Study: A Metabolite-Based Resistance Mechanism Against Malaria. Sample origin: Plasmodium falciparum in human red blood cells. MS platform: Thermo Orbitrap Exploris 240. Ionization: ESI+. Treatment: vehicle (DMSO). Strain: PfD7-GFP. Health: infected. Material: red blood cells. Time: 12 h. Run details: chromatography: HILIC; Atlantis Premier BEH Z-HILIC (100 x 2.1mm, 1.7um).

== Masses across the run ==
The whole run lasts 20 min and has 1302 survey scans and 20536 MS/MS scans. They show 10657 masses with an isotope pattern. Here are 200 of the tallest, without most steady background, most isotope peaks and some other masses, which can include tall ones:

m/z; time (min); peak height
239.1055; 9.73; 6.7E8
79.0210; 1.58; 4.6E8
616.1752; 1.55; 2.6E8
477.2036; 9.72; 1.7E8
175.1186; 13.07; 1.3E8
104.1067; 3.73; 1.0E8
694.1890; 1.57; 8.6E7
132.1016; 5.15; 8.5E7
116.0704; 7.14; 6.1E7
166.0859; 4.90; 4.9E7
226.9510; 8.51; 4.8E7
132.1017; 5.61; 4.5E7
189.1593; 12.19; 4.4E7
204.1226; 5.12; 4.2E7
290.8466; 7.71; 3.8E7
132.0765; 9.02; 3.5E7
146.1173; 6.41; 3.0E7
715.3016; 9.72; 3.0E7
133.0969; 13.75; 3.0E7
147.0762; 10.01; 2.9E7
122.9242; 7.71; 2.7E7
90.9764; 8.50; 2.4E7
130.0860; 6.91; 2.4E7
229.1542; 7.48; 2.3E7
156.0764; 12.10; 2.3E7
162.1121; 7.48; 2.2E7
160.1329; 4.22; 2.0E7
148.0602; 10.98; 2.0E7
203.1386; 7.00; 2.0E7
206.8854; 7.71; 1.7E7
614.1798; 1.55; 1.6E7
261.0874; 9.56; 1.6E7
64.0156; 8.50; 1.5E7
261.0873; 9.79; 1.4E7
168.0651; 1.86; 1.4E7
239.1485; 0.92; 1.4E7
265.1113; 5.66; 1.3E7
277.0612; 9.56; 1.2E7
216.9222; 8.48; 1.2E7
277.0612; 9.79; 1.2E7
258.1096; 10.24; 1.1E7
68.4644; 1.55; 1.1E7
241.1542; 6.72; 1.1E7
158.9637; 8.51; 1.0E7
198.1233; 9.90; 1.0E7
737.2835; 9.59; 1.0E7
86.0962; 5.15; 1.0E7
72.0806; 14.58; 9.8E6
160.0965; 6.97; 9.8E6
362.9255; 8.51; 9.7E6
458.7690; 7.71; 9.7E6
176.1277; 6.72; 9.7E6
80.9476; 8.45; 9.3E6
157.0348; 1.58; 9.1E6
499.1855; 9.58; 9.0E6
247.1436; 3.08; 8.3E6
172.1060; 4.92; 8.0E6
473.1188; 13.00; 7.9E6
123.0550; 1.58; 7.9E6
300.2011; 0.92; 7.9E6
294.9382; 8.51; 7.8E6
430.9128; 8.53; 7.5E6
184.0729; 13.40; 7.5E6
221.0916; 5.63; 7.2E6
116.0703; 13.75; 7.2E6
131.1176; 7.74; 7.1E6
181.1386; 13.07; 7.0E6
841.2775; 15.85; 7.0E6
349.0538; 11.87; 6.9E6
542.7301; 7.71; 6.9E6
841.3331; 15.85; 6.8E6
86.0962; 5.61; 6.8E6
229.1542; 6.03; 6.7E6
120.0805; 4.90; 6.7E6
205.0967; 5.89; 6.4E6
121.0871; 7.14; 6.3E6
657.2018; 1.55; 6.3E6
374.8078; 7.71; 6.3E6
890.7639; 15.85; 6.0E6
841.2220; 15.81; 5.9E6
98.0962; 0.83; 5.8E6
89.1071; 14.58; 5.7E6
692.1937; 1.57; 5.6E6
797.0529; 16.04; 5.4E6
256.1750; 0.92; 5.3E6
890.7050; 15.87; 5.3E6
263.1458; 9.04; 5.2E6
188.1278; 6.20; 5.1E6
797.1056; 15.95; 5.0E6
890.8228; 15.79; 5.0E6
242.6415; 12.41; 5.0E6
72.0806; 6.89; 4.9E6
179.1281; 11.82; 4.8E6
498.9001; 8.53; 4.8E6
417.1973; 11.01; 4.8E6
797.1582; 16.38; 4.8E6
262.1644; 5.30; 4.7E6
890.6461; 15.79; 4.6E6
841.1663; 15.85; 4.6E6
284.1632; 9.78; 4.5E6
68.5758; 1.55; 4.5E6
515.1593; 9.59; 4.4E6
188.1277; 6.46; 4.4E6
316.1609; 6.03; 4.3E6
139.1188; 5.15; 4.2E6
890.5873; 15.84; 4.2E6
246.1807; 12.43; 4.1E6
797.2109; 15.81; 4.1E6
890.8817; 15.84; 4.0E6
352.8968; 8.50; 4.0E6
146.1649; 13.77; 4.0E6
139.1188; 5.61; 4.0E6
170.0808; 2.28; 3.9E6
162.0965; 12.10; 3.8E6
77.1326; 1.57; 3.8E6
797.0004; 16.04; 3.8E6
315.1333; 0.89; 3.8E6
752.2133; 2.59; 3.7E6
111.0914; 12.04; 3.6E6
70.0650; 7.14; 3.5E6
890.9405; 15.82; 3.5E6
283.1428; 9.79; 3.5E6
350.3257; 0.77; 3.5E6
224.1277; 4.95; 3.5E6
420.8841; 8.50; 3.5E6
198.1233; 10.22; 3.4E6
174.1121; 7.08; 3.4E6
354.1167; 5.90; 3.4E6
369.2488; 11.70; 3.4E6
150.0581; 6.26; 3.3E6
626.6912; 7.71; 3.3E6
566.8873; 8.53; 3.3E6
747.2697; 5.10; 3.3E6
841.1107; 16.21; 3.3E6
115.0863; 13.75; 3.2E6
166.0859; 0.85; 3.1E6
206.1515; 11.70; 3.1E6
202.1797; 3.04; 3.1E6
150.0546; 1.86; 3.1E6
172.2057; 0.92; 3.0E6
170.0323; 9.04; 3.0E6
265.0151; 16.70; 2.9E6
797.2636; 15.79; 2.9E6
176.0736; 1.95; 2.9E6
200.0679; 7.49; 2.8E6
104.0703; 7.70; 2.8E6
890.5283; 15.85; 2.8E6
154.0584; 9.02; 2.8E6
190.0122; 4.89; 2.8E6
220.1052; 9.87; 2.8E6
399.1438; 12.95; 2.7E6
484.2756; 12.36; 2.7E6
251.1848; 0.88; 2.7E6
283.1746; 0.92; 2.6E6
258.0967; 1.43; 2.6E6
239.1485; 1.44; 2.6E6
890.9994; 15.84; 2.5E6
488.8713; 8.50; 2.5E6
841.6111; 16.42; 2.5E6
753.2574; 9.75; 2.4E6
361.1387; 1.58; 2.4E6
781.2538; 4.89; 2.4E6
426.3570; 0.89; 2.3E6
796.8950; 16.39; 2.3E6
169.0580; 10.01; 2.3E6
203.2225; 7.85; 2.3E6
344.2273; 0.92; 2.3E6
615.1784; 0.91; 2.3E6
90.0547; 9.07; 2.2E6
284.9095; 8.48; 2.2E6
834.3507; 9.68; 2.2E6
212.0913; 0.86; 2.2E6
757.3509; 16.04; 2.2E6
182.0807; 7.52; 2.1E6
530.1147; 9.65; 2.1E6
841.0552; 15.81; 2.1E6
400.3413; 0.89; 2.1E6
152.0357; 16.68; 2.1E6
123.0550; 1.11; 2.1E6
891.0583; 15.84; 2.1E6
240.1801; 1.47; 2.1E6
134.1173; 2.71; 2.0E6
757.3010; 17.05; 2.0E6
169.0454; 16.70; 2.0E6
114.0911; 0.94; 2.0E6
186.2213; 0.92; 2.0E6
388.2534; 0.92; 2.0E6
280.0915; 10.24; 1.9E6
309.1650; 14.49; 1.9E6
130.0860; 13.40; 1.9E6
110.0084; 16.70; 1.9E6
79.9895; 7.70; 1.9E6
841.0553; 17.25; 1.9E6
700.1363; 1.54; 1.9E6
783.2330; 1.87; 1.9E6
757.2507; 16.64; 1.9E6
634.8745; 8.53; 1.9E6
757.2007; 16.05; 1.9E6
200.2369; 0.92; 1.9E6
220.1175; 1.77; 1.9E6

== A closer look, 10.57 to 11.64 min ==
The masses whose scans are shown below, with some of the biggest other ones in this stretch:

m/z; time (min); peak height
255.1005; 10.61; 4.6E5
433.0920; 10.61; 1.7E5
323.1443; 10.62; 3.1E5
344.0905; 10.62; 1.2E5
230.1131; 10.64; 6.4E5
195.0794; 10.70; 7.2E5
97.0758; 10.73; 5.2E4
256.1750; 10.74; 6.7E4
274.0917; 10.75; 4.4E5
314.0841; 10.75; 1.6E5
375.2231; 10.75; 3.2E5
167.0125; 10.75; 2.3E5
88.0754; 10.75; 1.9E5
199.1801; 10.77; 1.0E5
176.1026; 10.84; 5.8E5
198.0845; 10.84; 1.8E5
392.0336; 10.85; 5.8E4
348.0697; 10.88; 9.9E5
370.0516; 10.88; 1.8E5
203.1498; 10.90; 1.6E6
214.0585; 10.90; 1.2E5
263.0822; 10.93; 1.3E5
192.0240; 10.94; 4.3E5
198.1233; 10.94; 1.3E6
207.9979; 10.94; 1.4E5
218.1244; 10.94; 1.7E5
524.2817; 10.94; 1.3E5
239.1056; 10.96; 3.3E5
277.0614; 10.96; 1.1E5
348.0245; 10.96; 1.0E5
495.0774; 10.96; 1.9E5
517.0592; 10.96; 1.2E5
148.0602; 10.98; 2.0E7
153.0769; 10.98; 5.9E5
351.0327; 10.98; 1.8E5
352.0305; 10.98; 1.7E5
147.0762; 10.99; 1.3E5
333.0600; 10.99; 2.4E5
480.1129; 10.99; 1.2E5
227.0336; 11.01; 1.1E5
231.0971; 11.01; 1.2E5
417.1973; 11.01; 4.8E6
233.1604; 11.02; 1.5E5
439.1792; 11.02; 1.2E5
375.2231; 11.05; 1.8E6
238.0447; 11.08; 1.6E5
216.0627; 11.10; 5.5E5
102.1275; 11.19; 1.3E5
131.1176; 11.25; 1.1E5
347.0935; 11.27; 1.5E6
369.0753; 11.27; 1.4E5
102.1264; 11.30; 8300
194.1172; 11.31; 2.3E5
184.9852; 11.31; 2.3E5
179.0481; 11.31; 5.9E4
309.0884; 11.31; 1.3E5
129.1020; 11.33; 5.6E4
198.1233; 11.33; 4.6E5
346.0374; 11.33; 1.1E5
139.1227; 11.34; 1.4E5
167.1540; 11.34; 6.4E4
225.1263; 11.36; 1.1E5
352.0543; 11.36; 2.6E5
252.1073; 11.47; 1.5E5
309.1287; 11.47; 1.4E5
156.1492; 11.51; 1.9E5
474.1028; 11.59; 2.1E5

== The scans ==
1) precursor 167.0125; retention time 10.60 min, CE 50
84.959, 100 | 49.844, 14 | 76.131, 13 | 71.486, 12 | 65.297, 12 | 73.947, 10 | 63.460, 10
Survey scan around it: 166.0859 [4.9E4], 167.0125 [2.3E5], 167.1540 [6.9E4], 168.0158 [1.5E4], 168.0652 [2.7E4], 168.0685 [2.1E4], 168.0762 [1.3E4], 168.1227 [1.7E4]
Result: Reads as inorganic or metal-containing ion. A better scan would help confirm this.

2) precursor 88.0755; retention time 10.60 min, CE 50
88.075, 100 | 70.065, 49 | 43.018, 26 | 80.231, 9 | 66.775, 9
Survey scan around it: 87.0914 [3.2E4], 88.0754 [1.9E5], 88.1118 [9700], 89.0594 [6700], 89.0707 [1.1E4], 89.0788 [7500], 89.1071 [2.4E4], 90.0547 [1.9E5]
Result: Composition C4H10NO+; not identified further. May be an in-source fragment.

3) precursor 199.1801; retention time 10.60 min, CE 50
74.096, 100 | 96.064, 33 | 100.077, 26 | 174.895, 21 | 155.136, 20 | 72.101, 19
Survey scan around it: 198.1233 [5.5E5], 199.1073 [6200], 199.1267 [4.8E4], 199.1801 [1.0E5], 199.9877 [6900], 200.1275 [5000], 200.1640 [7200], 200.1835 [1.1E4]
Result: Tentative composition C11H23N2O+.

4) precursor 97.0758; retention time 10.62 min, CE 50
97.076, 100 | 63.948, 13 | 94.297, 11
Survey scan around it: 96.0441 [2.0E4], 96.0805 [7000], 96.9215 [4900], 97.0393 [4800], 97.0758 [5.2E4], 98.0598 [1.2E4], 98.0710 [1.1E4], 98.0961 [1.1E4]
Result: Composition C5H9N2+; not identified further. A better scan would help confirm this.

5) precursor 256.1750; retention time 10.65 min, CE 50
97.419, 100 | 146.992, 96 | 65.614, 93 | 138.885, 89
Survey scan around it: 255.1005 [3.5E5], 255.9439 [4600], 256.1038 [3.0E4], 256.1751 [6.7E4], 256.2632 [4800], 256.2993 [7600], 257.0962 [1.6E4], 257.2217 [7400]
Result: Tentative composition C10H26NO6+. This ion alone may not settle the call. Much of the strong signal is not assigned to this ion.

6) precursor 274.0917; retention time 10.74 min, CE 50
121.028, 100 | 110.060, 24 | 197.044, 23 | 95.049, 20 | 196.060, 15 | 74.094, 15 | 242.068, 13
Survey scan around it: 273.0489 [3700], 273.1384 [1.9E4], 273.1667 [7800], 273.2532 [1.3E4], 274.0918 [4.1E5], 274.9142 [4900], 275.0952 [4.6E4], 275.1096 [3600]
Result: Composition C11H16NO7+; not identified further.

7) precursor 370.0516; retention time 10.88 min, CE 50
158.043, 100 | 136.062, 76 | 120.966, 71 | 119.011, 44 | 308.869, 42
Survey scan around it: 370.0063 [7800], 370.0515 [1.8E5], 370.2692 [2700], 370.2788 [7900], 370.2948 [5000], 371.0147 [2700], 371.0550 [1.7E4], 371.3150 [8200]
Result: Composition C10H14N5NaO7P+; not identified further.

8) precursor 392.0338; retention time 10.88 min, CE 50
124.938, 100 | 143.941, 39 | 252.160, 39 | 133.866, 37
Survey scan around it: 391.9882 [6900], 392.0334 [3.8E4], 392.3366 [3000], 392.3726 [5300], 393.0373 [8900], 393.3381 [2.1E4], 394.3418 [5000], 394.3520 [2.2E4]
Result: Elutes with scan 7, and together they fit one molecule, C10H14N5O7P, as [M+Na]+ there and [M+2Na-H]+ here. Without that clue: Reads as inorganic or metal-containing ion.

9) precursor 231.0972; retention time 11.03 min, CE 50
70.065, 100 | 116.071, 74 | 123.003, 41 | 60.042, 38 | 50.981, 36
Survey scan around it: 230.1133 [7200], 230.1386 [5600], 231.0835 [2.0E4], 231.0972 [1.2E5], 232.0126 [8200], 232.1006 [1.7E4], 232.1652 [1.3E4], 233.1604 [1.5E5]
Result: Composition C9H15N2O5+; not identified further. Likely class: Carboxylic acids and derivatives.
Candidates for C9H14N2O5 [M+H]+, with the chance of each: Aspartyl-proline, NC(CC(=O)O)C(=O)N1CCCC1C(=O)O: 0.18; something else: 0.82

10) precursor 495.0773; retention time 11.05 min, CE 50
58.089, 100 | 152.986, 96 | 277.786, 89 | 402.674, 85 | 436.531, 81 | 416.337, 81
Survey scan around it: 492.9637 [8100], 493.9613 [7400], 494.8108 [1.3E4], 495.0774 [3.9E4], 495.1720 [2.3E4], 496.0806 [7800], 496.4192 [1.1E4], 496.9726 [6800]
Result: Reads as inorganic or metal-containing ion.

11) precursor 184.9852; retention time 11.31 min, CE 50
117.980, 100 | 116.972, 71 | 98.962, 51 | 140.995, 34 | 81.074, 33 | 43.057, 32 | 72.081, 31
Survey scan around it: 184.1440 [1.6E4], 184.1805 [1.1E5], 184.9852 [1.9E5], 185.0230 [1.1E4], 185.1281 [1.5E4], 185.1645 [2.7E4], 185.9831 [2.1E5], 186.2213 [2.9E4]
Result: Reads as inorganic or metal-containing ion.

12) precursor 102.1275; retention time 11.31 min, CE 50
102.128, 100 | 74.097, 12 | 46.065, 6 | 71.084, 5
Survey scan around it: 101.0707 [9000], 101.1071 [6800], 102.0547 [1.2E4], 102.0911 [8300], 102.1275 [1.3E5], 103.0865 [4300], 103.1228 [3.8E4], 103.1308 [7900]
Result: C6H16N+; most likely C6H15N as [M+H]+. No structure assigned. Likely class: Organonitrogen compounds.
Candidates for C6H15N [M+H]+, with the chance of each: Triethylamine, CCN(CC)CC: 0.41; N-Methylpentylamine, CCCCCNC: 0.08; hexylamine, CCCCCCN: 0.03; something else: 0.48

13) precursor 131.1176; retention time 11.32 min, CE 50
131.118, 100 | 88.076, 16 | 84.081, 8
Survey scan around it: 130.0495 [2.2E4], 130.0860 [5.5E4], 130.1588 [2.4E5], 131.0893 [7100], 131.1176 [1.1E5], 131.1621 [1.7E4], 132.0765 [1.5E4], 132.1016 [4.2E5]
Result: C6H15N2O+; most likely C6H14N2O as [M+H]+. No structure assigned. A better scan would help confirm this.
Candidates for C6H14N2O [M+H]+, with the chance of each: 1-Piperazineethanol, OCCN1CCNCC1: 0.12; something else: 0.88

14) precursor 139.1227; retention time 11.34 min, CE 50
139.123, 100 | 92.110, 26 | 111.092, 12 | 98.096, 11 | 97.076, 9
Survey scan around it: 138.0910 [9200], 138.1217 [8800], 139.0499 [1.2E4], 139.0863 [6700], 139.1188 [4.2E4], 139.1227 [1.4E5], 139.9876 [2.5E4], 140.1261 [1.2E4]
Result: Composition C8H15N2+; not identified further.

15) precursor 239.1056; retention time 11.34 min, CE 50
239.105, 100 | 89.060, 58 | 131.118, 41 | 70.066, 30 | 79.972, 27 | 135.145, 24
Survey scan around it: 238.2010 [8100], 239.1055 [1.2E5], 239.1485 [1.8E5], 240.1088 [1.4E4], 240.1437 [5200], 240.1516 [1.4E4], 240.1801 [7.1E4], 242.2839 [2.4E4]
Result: Assigned ions: 131.118 C6H15N2O+, 89.060 C4H9O2+, 70.066 C4H8N+. [M+H]+ of C8H18N2O4S; a weak lead is 4-(2-Hydroxyethyl)-1-piperazineethanesulfonic acid, O=S(=O)(O)CCN1CCN(CCO)CC1 or something close to it. The spectrum may be mixed.
Candidates for C8H18N2O4S [M+H]+, with the chance of each: 4-(2-Hydroxyethyl)-1-piperazineethanesulfonic acid, O=S(=O)(O)CCN1CCN(CCO)CC1: 0.49; something else: 0.51

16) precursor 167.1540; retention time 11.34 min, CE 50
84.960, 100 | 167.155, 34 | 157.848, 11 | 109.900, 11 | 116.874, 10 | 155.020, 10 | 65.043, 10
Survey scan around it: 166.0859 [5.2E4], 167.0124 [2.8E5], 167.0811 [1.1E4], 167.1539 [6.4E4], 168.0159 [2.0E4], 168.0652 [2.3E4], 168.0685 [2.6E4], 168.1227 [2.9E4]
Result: Reads as inorganic or metal-containing ion. A better scan would help confirm this. The spectrum may be mixed.

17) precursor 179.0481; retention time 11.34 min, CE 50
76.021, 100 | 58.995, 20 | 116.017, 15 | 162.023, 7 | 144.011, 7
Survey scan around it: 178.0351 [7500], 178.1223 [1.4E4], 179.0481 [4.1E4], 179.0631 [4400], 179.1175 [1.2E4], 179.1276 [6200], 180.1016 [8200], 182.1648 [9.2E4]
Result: Assigned ions: 116.017 C4H6NOS+, 76.021 C2H6NS+, 58.995 C2H3S+. Level 2: Cys-gly | C5H10N2O3S | [M+H]+ | NC(CS)C(O)=NCC(=O)O. Compound class: Carboxylic acids and derivatives.

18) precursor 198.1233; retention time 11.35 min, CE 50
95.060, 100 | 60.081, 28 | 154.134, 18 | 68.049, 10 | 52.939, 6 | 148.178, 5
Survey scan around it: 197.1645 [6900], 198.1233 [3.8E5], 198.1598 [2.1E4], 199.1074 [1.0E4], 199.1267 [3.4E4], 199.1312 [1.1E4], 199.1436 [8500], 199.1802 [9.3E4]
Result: [M+H]+ of C9H15N3O2, probably Hercynine, C[N+](C)(C)C(Cc1cnc[nH]1)C(=O)[O-].
Candidates for C9H15N3O2 [M+H]+, with the chance of each: Hercynine, C[N+](C)(C)C(Cc1cnc[nH]1)C(=O)[O-]: 0.71; something else: 0.29

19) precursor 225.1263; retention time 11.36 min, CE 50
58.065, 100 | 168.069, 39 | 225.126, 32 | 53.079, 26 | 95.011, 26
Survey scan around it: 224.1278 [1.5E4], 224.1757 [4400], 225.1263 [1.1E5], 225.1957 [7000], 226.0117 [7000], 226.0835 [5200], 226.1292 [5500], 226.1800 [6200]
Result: Tentative composition C8H21N2O3S+.

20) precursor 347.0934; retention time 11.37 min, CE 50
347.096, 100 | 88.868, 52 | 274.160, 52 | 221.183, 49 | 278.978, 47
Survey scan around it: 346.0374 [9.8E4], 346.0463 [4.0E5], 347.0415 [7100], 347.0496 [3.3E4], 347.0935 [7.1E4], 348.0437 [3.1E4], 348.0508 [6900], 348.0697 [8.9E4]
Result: Composition C10H23N2O7S2+; not identified further. A better scan would help confirm this. Much of the strong signal is not assigned to this ion.

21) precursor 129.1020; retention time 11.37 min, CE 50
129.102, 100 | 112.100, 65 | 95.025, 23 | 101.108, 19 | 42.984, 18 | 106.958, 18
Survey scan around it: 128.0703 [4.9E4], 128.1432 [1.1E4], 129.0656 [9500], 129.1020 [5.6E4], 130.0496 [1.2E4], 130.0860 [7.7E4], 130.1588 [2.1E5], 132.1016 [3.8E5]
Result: C6H13N2O+; most likely C6H12N2O as [M+H]+. No structure assigned.
Candidates, with the chance of each: 4-hydroxy-1,5-dimethyl-2,3-dihydropyrazine, CC1=CN(C)CCN1O as [M+H]+: 0.05; N-(3,4,5,6-tetrahydro-2H-azepin-7-yl)hydroxylamine, ONC1=NCCCCC1 as [M+H]+: 0.05; 1-hydroxy-1,2,5-trimethyl-4,5-dihydroimidazol-1-ium, CC1=NCC(C)[N+]1(C)O as [M]+: 0.04; something else: 0.86

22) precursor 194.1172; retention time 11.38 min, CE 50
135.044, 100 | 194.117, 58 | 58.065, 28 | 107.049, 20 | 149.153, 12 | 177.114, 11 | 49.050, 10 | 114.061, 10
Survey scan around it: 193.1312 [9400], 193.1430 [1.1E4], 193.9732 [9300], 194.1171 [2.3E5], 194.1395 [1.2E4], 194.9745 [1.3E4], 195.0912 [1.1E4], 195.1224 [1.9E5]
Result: Precursor loses C3H9N to 135.044. By mass alone: 107.049 C7H7O+, 58.065 C3H8N+.

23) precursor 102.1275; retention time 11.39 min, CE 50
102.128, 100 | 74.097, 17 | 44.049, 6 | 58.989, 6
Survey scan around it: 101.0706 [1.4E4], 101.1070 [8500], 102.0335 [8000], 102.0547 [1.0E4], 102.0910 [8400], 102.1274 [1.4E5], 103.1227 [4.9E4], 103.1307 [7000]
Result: C6H16N+; most likely C6H15N as [M+H]+. No structure assigned.
Candidates for C6H15N [M+H]+, with the chance of each: Triethylamine, CCN(CC)CC: 0.48; hexylamine, CCCCCCN: 0.07; something else: 0.45

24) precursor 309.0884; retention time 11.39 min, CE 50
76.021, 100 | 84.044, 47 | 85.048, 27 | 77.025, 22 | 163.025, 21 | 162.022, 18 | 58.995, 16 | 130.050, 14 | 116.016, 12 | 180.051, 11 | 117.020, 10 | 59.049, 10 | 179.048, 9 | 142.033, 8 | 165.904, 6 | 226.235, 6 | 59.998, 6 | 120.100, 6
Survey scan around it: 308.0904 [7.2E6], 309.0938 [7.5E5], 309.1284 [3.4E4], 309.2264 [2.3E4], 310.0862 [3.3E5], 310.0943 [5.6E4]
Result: By mass alone: 130.050 C5H8NO3+, 84.044 C4H6NO+, 59.049 C3H7O+. Often a marker: 84.044 (glutamate or glutamine fragment); isomers are possible. The spectrum may be mixed.

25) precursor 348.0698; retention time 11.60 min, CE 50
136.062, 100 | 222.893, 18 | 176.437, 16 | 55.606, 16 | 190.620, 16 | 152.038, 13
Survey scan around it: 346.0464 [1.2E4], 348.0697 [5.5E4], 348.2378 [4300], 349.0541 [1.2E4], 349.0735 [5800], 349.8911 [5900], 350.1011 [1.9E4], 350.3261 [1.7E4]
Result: This mass peaks at the same time as that of scan 7, and the two masses fit one molecule, C10H14N5O7P, as [M+Na]+ there and [M+H]+ here. That would make the ion C10H15N5O7P+.

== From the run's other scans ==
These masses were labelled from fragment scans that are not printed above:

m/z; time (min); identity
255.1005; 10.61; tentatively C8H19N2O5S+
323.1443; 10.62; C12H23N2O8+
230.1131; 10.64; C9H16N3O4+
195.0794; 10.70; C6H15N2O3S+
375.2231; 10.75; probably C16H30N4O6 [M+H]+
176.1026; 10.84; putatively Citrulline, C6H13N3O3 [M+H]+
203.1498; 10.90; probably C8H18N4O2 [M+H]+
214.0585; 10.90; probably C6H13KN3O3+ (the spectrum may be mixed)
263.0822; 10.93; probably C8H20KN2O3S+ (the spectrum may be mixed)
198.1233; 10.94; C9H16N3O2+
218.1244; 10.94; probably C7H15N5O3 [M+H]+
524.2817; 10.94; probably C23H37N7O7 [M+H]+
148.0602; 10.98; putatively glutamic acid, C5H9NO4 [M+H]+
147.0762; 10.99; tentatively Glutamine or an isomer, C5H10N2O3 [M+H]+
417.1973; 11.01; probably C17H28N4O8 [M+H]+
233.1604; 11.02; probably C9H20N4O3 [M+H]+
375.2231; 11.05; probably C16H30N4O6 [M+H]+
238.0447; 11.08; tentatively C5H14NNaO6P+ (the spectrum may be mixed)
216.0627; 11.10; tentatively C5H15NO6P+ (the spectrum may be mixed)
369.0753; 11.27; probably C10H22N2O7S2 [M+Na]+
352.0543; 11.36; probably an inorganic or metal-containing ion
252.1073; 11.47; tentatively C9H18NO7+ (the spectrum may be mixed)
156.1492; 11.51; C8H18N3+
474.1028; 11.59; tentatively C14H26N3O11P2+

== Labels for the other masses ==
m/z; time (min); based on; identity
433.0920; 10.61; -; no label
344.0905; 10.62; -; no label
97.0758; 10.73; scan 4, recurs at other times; probably C5H9N2+ (perhaps background, or a peak's tail)
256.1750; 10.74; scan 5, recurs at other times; tentatively C10H26NO6+ (the spectrum may be mixed) (perhaps background, or a peak's tail)
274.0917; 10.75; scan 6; C11H16NO7+
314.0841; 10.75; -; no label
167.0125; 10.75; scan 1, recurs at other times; probably an inorganic or metal-containing ion (perhaps background, or a peak's tail)
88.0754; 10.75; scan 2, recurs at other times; C4H10NO+ (perhaps background, or a peak's tail)
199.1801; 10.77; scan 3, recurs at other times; tentatively C11H23N2O+ (perhaps background, or a peak's tail)
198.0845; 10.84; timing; probably [M+Na]+ of the molecule that gives 176.1026 (putatively Citrulline)
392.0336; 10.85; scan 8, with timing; probably [M+2Na-H]+ of the molecule that gives 348.0697 (C10H14N5O7P)
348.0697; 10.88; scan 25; probably C10H14N5O7P [M+H]+
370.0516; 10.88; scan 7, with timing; probably [M+Na]+ of the molecule that gives 348.0697 (C10H14N5O7P)
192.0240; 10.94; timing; probably [M+2Na-H]+ of the molecule that gives 148.0602 (putatively glutamic acid)
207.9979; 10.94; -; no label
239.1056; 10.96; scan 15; tentatively 4-(2-Hydroxyethyl)-1-piperazineethanesulfonic acid or an isomer, C8H18N2O4S [M+H]+ (the spectrum may be mixed), usually a lab contaminant
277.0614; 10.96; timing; probably [M+K]+ of the molecule that gives 239.1056 (C8H18N2O4S), usually a lab contaminant
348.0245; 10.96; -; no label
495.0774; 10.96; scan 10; probably an inorganic or metal-containing ion
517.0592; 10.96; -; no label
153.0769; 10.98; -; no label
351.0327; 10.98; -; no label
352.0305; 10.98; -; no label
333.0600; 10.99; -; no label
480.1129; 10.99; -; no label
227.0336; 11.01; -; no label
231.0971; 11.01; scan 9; C9H15N2O5+
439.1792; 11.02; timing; probably [M+Na]+ of the molecule that gives 417.1973 (C17H28N4O8)
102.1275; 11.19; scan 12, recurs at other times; probably C6H15N [M+H]+ (perhaps background, or a peak's tail)
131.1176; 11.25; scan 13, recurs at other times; probably C6H14N2O [M+H]+ (perhaps background, or a peak's tail)
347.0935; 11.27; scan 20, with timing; probably [M+H]+ of the molecule that gives 369.0753 (C10H22N2O7S2)
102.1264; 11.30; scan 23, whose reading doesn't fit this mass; no label
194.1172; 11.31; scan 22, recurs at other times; no label (perhaps background, or a peak's tail)
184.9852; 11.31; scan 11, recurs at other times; probably an inorganic or metal-containing ion (perhaps background, or a peak's tail)
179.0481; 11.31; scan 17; putatively Cys-gly, C5H10N2O3S [M+H]+
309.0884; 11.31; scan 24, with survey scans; probably an isotope peak of 308.0905
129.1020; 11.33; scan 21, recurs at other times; probably C6H12N2O [M+H]+ (perhaps background, or a peak's tail)
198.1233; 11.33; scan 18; likely Hercynine, C9H15N3O2 [M+H]+
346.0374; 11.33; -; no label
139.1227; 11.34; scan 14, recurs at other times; C8H15N2+ (perhaps background, or a peak's tail)
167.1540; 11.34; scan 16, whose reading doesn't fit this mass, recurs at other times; no label (perhaps background, or a peak's tail)
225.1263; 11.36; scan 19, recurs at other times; tentatively C8H21N2O3S+ (perhaps background, or a peak's tail)
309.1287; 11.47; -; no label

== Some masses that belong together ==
- At 10.84 min, 2 masses probably come from one molecule, putatively Citrulline (C6H13N3O3): 176.1026 [M+H]+ and 198.0845 [M+Na]+.
- At 10.88 min, 3 masses probably come from one molecule, C10H14N5O7P: 348.0697 [M+H]+, 370.0516 [M+Na]+ and 392.0336 [M+2Na-H]+.
- At 10.96 min, 2 masses probably come from one molecule, tentatively 4-(2-Hydroxyethyl)-1-piperazineethanesulfonic acid or an isomer (C8H18N2O4S), usually a lab contaminant: 239.1056 [M+H]+ and 277.0614 [M+K]+.
- At 10.98 min, 2 masses probably come from one molecule, putatively glutamic acid (C5H9NO4): 148.0602 [M+H]+ and 192.0240 [M+2Na-H]+.
- At 11.01 min, 2 masses probably come from one molecule, C17H28N4O8: 417.1973 [M+H]+ and 439.1792 [M+Na]+.
- At 11.27 min, 2 masses probably come from one molecule, C10H22N2O7S2: 369.0753 [M+Na]+ and 347.0935 [M+H]+.